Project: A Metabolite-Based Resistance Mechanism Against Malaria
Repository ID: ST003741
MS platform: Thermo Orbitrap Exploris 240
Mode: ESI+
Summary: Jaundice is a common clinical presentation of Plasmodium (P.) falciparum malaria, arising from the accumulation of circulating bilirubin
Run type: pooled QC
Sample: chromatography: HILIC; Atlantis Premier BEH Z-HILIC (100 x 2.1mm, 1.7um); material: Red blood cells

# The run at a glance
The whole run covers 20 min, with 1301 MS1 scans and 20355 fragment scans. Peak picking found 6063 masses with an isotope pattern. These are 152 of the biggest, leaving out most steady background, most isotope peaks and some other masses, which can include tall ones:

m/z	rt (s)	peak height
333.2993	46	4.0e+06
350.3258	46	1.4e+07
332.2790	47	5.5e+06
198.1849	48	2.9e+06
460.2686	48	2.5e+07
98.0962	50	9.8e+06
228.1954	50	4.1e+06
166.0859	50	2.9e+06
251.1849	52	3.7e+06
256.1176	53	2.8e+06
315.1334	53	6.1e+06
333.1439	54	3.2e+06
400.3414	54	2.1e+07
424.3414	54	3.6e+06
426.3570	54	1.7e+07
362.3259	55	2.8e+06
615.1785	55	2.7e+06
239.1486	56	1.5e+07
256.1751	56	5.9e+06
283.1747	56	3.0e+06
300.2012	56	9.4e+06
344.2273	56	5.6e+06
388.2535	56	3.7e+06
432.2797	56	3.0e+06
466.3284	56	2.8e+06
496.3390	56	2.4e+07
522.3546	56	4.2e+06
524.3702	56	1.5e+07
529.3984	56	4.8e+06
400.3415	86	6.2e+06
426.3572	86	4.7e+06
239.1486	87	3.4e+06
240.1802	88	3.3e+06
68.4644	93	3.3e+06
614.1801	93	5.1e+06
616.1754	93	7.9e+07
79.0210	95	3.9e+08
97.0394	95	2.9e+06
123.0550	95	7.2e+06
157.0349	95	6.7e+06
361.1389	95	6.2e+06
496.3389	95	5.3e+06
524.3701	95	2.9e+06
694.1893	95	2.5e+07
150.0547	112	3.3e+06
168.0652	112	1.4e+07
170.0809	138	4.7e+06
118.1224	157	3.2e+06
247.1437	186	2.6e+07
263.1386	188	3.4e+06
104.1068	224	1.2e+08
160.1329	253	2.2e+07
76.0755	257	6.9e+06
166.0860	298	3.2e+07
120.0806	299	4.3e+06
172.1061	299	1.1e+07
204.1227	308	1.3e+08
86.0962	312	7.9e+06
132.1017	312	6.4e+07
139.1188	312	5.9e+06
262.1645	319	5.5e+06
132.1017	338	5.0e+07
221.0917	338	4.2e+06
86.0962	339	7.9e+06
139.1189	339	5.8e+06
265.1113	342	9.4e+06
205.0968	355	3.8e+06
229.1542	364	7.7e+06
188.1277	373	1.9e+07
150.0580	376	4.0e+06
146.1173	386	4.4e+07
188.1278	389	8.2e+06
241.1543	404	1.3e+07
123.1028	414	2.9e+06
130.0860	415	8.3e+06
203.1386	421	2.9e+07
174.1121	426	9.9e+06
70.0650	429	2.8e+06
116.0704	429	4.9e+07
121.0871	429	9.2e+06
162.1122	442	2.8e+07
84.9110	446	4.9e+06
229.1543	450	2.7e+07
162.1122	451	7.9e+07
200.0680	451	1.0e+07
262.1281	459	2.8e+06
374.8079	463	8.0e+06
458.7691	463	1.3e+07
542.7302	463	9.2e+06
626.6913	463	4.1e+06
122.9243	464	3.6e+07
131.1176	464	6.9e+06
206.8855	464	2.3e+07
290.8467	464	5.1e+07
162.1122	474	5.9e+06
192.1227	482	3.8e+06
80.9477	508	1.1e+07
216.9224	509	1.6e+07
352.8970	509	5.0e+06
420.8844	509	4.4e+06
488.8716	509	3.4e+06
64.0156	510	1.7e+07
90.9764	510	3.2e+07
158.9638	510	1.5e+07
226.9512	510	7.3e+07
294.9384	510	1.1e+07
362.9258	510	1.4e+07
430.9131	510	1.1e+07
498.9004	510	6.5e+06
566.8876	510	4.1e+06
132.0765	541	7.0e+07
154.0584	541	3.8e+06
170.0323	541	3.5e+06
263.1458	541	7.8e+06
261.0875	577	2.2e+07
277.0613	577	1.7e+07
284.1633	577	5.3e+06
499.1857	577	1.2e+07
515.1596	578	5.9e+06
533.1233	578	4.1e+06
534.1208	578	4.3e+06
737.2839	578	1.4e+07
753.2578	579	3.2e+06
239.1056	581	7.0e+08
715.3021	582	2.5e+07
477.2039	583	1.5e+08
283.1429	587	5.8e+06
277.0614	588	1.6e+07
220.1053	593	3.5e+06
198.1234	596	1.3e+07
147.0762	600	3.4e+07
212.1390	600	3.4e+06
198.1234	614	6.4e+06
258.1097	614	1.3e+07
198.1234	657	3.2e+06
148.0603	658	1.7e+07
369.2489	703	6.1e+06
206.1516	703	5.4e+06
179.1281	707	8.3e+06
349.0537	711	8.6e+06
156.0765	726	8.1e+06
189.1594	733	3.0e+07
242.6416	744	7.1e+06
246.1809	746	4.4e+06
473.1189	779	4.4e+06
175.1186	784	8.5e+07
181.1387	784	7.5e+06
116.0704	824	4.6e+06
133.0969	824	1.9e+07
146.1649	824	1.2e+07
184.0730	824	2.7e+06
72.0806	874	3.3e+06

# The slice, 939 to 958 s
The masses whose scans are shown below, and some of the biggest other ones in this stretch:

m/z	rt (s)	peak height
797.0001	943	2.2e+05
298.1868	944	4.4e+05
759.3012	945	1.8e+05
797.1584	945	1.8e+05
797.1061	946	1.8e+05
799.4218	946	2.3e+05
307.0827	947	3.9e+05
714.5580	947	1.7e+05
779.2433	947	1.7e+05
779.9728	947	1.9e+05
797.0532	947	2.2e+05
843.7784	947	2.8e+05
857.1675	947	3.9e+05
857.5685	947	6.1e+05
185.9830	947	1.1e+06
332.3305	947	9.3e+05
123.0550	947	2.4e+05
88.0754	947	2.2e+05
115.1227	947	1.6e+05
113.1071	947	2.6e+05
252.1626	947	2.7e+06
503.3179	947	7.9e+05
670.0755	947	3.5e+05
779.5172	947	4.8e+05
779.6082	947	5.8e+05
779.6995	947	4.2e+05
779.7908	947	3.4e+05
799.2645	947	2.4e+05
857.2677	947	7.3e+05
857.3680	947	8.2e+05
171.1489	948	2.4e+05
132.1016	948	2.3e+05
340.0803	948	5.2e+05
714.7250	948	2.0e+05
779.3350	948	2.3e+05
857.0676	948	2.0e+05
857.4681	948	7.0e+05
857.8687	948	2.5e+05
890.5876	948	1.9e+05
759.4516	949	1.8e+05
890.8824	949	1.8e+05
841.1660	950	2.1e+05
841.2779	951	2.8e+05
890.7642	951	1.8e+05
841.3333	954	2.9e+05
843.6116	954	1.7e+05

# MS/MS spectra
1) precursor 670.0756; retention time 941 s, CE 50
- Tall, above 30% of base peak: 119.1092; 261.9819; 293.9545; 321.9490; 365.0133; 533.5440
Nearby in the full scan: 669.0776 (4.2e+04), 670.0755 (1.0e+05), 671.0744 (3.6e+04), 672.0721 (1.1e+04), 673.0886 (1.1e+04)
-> Likely inorganic or metal-containing ion.

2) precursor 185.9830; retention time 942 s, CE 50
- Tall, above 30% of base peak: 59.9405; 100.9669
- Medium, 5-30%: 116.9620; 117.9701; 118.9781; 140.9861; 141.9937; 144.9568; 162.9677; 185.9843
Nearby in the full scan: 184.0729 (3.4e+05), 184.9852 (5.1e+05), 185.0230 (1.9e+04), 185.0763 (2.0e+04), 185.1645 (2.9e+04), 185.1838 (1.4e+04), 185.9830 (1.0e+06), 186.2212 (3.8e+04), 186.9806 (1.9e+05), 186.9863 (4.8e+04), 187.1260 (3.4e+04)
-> Likely inorganic or metal-containing ion.

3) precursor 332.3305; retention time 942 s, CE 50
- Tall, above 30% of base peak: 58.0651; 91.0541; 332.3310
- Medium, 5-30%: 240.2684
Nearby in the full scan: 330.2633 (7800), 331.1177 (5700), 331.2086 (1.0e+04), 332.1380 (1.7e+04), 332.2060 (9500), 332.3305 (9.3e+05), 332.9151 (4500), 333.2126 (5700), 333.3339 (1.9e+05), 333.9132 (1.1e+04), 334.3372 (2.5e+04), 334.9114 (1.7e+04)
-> Benzyl-dimethyl-tetradecylammonium, CCCCCCCCCCCCCC[N+](C)(C)Cc1ccccc1 or a close isomer (C23H42N, [M]+). Class: Benzene and substituted derivatives.
Annotated peaks: 58.0651 C3H8N+; 91.0541 C7H7+; 240.2684 C16H34N+ (C7H8 lost); 332.3310 precursor

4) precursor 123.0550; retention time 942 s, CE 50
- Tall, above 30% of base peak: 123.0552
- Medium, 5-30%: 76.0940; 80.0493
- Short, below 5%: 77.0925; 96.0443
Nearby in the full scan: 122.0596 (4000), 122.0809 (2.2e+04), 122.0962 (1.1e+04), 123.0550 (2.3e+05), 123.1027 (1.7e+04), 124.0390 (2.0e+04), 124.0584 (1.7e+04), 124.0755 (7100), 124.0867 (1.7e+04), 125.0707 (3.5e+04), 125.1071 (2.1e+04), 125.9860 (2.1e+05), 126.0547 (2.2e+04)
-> Ion C6H7N2O+, likely [M+H]+ of C6H6N2O; structure open.
Annotated peaks: 80.0493 C5H6N+ (HNCO lost); 96.0443 C5H6NO+ (HCN lost); 123.0552 precursor

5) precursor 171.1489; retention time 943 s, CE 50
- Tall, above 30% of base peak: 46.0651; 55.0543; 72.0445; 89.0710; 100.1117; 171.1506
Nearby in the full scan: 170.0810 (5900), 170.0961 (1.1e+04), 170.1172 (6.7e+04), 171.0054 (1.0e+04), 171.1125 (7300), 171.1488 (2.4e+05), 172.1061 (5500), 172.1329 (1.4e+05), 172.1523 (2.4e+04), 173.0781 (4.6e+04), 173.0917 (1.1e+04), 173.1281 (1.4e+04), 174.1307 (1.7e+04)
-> Formula C9H18N2O, ion [M+H]+. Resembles 1-Cyclohexyl-3-ethylurea (CCNC(=O)NC1CCCCC1) but not peak for peak; possibly an isomer.
Annotated peaks: 46.0651 C2H8N+; 55.0543 C4H7+; 72.0445 C3H6NO+ (C6H13N lost); 89.0710 C3H9N2O+ (C6H10 lost); 100.1117 C6H14N+ (C3H5NO lost); 171.1506 precursor

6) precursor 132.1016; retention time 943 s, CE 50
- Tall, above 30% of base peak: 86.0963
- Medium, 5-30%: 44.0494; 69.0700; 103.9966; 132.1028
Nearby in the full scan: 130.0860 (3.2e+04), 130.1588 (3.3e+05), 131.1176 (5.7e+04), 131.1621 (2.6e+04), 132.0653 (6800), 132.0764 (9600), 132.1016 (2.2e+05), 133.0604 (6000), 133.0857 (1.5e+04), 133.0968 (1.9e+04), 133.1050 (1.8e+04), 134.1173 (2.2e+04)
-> Likely Leucine, CC(C)CC(N)C(=O)O or a close isomer (C6H13NO2, [M+H]+). Class: Carboxylic acids and derivatives.
Annotated peaks: 44.0494 C2H6N+ (C4H8O2 lost); 69.0700 C5H9+ (CH5NO2 lost); 86.0963 C5H12N+ (CH2O2 lost); 132.1028 precursor

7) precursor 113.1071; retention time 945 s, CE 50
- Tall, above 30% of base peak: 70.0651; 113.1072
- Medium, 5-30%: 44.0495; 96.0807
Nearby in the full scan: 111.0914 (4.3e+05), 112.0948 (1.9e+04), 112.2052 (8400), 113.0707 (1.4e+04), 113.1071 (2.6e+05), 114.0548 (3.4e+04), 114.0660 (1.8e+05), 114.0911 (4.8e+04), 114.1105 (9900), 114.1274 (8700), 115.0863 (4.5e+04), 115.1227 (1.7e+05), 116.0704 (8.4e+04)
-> Ion formula C6H13N2+; adduct and structure open.
Possible structures for C6H12N2 [M+H]+ (probability): 2,4,5-trimethyl-2,3-dihydro-1H-imidazole, CC1=C(C)NC(C)N1 6%; 5,6-dimethyl-1,2,3,6-tetrahydropyrazine, CC1=NCCNC1C 6%; 1,2,3,6,7,8-hexahydro-1,4-diazocine, C1=NCCNCCC1 6%; 1-[(2R)-pyrrolidin-2-yl]ethanimine, CC(=N)C1CCCN1 3%; not listed 79%
Annotated peaks: 44.0495 C2H6N+ (C4H7N lost); 70.0651 C4H8N+ (C2H5N lost); 96.0807 C6H10N+ (NH3 lost); 113.1072 precursor

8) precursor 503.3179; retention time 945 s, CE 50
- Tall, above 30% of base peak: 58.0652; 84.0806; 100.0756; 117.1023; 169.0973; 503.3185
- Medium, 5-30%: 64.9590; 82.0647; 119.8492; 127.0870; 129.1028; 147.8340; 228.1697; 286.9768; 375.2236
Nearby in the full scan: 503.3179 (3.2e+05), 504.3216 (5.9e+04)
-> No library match. No formula scored well.

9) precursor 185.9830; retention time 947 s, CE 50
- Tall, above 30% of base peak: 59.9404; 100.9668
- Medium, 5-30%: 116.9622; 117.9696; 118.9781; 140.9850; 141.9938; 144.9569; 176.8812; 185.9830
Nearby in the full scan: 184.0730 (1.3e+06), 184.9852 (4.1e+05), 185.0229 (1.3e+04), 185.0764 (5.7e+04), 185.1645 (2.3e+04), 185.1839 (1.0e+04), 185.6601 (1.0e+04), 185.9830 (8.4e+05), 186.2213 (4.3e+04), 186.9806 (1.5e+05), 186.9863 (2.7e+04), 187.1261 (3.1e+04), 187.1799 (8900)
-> Likely inorganic or metal-containing ion.

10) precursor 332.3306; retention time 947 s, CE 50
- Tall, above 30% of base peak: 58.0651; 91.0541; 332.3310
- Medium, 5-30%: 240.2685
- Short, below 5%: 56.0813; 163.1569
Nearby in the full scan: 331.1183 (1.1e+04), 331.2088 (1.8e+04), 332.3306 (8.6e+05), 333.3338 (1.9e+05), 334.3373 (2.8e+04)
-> Ion formula C23H42N+; adduct and structure open. Class: Benzene and substituted derivatives.
Annotated peaks: 58.0651 C3H8N+; 91.0541 C7H7+; 240.2685 C16H34N+ (C7H8 lost); 332.3310 precursor

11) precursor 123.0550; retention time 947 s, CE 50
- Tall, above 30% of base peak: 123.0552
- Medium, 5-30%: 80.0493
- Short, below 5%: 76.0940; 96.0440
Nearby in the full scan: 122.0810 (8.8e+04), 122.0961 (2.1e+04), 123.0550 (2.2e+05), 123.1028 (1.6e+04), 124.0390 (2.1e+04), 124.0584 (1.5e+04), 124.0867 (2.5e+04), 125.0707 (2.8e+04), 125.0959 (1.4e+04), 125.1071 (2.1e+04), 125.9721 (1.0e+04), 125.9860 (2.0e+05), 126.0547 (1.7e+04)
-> [M+H]+ of C6H6N2O; best candidate, uncertain: Nicotinamide, NC(=O)c1cccnc1.
Possible structures for C6H6N2O [M+H]+ (probability): Nicotinamide, NC(=O)c1cccnc1 51%; Isonicotinamide, NC(=O)c1ccncc1 9%; not listed 40%
Annotated peaks: 80.0493 C5H6N+ (HNCO lost); 96.0440 C5H6NO+ (HCN lost); 123.0552 precursor

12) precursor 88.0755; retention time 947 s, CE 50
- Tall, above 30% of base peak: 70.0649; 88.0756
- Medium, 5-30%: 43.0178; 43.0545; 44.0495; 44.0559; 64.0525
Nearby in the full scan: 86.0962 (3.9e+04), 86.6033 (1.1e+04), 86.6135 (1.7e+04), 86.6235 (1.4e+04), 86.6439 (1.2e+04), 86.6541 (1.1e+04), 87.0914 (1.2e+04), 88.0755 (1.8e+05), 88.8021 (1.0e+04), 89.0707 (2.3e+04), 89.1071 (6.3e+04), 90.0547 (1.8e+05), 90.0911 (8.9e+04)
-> Ion C4H10NO+, likely [M+H]+ of C4H9NO; structure open.
Possible structures for C4H9NO [M+H]+ (probability): 3-aminobutan-2-one, CC(=O)C(C)N 18%; not listed 82%
Annotated peaks: 43.0178 C2H3O+ (C2H7N lost); 43.0545 C3H7+ (CH3NO lost); 44.0495 C2H6N+ (C2H4O lost); 70.0649 C4H8N+ (H2O lost); 88.0756 precursor

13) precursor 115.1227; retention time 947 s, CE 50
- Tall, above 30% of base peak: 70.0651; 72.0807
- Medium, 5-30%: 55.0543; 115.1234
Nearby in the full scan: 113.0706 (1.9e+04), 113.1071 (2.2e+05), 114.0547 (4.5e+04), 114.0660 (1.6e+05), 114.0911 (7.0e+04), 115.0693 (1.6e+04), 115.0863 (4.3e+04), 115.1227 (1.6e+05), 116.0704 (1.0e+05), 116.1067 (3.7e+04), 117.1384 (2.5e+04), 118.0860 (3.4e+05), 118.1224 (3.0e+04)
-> Ion C6H15N2+, likely [M+H]+ of C6H14N2; structure open.
Possible structures for C6H14N2 [M+H]+ (probability): 2,4,5-trimethylimidazolidine, CC1NC(C)C(C)N1 5%; 2-methyl-1,3-diazepane, CC1NCCCCN1 4%; N'-ethenylbutane-1,4-diamine, C=CNCCCCN 4%; 2-(aziridin-1-yl)-2-methylpropan-1-amine, CC(C)(CN)N1CC1 3%; not listed 84%
Annotated peaks: 55.0543 C4H7+ (C2H8N2 lost); 70.0651 C4H8N+ (C2H7N lost); 72.0807 C4H10N+ (C2H5N lost); 115.1234 precursor

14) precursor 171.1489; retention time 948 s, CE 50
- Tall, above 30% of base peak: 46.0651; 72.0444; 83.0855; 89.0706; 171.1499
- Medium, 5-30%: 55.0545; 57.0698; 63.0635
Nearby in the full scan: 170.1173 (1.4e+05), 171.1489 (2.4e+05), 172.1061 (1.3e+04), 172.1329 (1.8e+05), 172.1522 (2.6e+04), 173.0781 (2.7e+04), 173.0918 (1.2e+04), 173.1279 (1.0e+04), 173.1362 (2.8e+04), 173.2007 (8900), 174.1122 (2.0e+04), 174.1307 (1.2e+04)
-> 3-Cyclohexyl-1,1-dimethylurea, CN(C)C(=O)NC1CCCCC1; C9H18N2O, [M+H]+. No standard was run. Class: Organic carbonic acids and derivatives.
Possible structures for C9H18N2O [M+H]+ (probability): 3-Cyclohexyl-1,1-dimethylurea, CN(C)C(=O)NC1CCCCC1 91%; not listed 9%
Annotated peaks: 46.0651 C2H8N+; 55.0545 C4H7+; 57.0698 C4H9+; 72.0444 C3H6NO+ (C6H13N lost); 83.0855 C6H11+ (*C1CCCCC1); 89.0706 C3H9N2O+ (C6H10 lost); 171.1499 precursor

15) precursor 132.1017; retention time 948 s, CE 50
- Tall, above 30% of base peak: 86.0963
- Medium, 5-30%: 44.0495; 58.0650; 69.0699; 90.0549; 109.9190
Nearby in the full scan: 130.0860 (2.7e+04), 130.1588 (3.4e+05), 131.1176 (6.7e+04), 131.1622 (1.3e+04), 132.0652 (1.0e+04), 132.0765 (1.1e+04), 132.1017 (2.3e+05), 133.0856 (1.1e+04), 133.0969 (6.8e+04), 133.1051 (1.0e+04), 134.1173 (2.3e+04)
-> Likely Leucine, CC(C)CC(N)C(=O)O or a close isomer (C6H13NO2, [M+H]+). Class: Carboxylic acids and derivatives.
Annotated peaks: 44.0495 C2H6N+ (C4H8O2 lost); 58.0650 C3H8N+ (C3H6O2 lost); 69.0699 C5H9+ (CH5NO2 lost); 86.0963 C5H12N+ (CH2O2 lost); 90.0549 C3H8NO2+ (C3H6 lost)

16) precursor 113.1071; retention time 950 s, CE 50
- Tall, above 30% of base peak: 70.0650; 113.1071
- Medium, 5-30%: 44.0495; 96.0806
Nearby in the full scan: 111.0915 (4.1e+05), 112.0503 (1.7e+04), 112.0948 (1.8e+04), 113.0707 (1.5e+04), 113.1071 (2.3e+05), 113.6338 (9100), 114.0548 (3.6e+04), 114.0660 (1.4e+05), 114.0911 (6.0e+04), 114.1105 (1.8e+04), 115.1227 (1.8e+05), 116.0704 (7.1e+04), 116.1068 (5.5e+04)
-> Ion formula C6H13N2+; adduct and structure open.
Possible structures for C6H12N2 [M+H]+ (probability): 2,4,5-trimethyl-2,3-dihydro-1H-imidazole, CC1=C(C)NC(C)N1 6%; 5,6-dimethyl-1,2,3,6-tetrahydropyrazine, CC1=NCCNC1C 6%; 1,2,3,6,7,8-hexahydro-1,4-diazocine, C1=NCCNCCC1 6%; 1-[(2R)-pyrrolidin-2-yl]ethanimine, CC(=N)C1CCCN1 3%; not listed 79%
Annotated peaks: 44.0495 C2H6N+ (C4H7N lost); 70.0650 C4H8N+ (C2H5N lost); 96.0806 C6H10N+ (NH3 lost); 113.1071 precursor

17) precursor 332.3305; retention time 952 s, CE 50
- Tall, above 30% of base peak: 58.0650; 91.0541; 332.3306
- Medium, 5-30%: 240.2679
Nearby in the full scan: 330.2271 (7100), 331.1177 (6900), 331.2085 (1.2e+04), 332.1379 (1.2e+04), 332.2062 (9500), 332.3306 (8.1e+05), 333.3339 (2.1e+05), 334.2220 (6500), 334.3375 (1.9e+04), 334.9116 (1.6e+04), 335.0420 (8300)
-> Benzyl-dimethyl-tetradecylammonium, CCCCCCCCCCCCCC[N+](C)(C)Cc1ccccc1 or a close isomer (C23H42N, [M]+). Class: Benzene and substituted derivatives.
Annotated peaks: 58.0650 C3H8N+; 91.0541 C7H7+; 240.2679 C16H34N+ (C7H8 lost); 332.3306 precursor

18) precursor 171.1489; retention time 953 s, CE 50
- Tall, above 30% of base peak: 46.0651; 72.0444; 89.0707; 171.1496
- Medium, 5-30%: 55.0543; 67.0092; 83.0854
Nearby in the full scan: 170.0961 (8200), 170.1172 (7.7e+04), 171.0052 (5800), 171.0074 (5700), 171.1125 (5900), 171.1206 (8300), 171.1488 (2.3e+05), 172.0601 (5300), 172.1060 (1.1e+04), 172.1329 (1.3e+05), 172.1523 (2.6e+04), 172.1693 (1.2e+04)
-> 3-Cyclohexyl-1,1-dimethylurea, CN(C)C(=O)NC1CCCCC1; C9H18N2O, [M+H]+. No standard was run. Class: Organic carbonic acids and derivatives.
Possible structures for C9H18N2O [M+H]+ (probability): 3-Cyclohexyl-1,1-dimethylurea, CN(C)C(=O)NC1CCCCC1 92%; not listed 8%
Annotated peaks: 46.0651 C2H8N+; 55.0543 C4H7+; 72.0444 C3H6NO+ (C6H13N lost); 83.0854 C6H11+ (*C1CCCCC1); 89.0707 C3H9N2O+ (C6H10 lost); 171.1496 precursor

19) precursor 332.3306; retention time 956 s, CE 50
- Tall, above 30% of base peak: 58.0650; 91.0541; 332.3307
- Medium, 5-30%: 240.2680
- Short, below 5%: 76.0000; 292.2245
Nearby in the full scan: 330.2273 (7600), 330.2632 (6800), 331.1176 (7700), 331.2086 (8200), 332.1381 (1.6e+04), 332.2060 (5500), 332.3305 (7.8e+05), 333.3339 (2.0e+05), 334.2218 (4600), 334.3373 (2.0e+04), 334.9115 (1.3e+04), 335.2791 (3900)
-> Ion formula C23H42N+; adduct and structure open. Class: Benzene and substituted derivatives.
Annotated peaks: 58.0650 C3H8N+; 91.0541 C7H7+; 240.2680 C16H34N+ (C7H8 lost); 332.3307 precursor

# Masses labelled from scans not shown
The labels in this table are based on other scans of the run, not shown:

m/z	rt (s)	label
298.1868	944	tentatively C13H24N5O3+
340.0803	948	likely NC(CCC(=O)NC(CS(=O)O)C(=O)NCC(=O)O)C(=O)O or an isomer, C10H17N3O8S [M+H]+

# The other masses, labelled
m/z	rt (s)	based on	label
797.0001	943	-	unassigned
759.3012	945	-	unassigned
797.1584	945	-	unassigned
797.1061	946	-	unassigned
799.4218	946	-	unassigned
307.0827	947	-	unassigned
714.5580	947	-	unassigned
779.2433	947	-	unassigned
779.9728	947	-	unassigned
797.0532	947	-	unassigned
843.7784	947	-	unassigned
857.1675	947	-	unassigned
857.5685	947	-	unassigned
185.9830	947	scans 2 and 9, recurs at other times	probably an inorganic or metal-containing ion (perhaps background, or a peak's tail)
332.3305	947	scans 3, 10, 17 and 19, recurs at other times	Benzyl-dimethyl-tetradecylammonium or an isomer, C23H42N [M]+, usually a lab contaminant (perhaps background, or a peak's tail)
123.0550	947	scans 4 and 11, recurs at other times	tentatively Nicotinamide, C6H6N2O [M+H]+ (perhaps background, or a peak's tail)
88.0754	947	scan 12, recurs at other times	probably C4H9NO [M+H]+ (perhaps background, or a peak's tail)
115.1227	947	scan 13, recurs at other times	probably C6H14N2 [M+H]+ (perhaps background, or a peak's tail)
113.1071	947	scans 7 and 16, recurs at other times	C6H13N2+ (perhaps background, or a peak's tail)
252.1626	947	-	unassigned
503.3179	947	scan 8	unassigned
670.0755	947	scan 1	probably an inorganic or metal-containing ion
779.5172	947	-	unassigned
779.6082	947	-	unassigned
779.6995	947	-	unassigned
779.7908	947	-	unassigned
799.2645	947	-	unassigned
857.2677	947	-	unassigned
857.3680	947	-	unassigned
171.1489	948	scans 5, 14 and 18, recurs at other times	3-Cyclohexyl-1,1-dimethylurea, C9H18N2O [M+H]+ (perhaps background, or a peak's tail)
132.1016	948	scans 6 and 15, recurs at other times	likely Leucine or an isomer, C6H13NO2 [M+H]+ (perhaps background, or a peak's tail)
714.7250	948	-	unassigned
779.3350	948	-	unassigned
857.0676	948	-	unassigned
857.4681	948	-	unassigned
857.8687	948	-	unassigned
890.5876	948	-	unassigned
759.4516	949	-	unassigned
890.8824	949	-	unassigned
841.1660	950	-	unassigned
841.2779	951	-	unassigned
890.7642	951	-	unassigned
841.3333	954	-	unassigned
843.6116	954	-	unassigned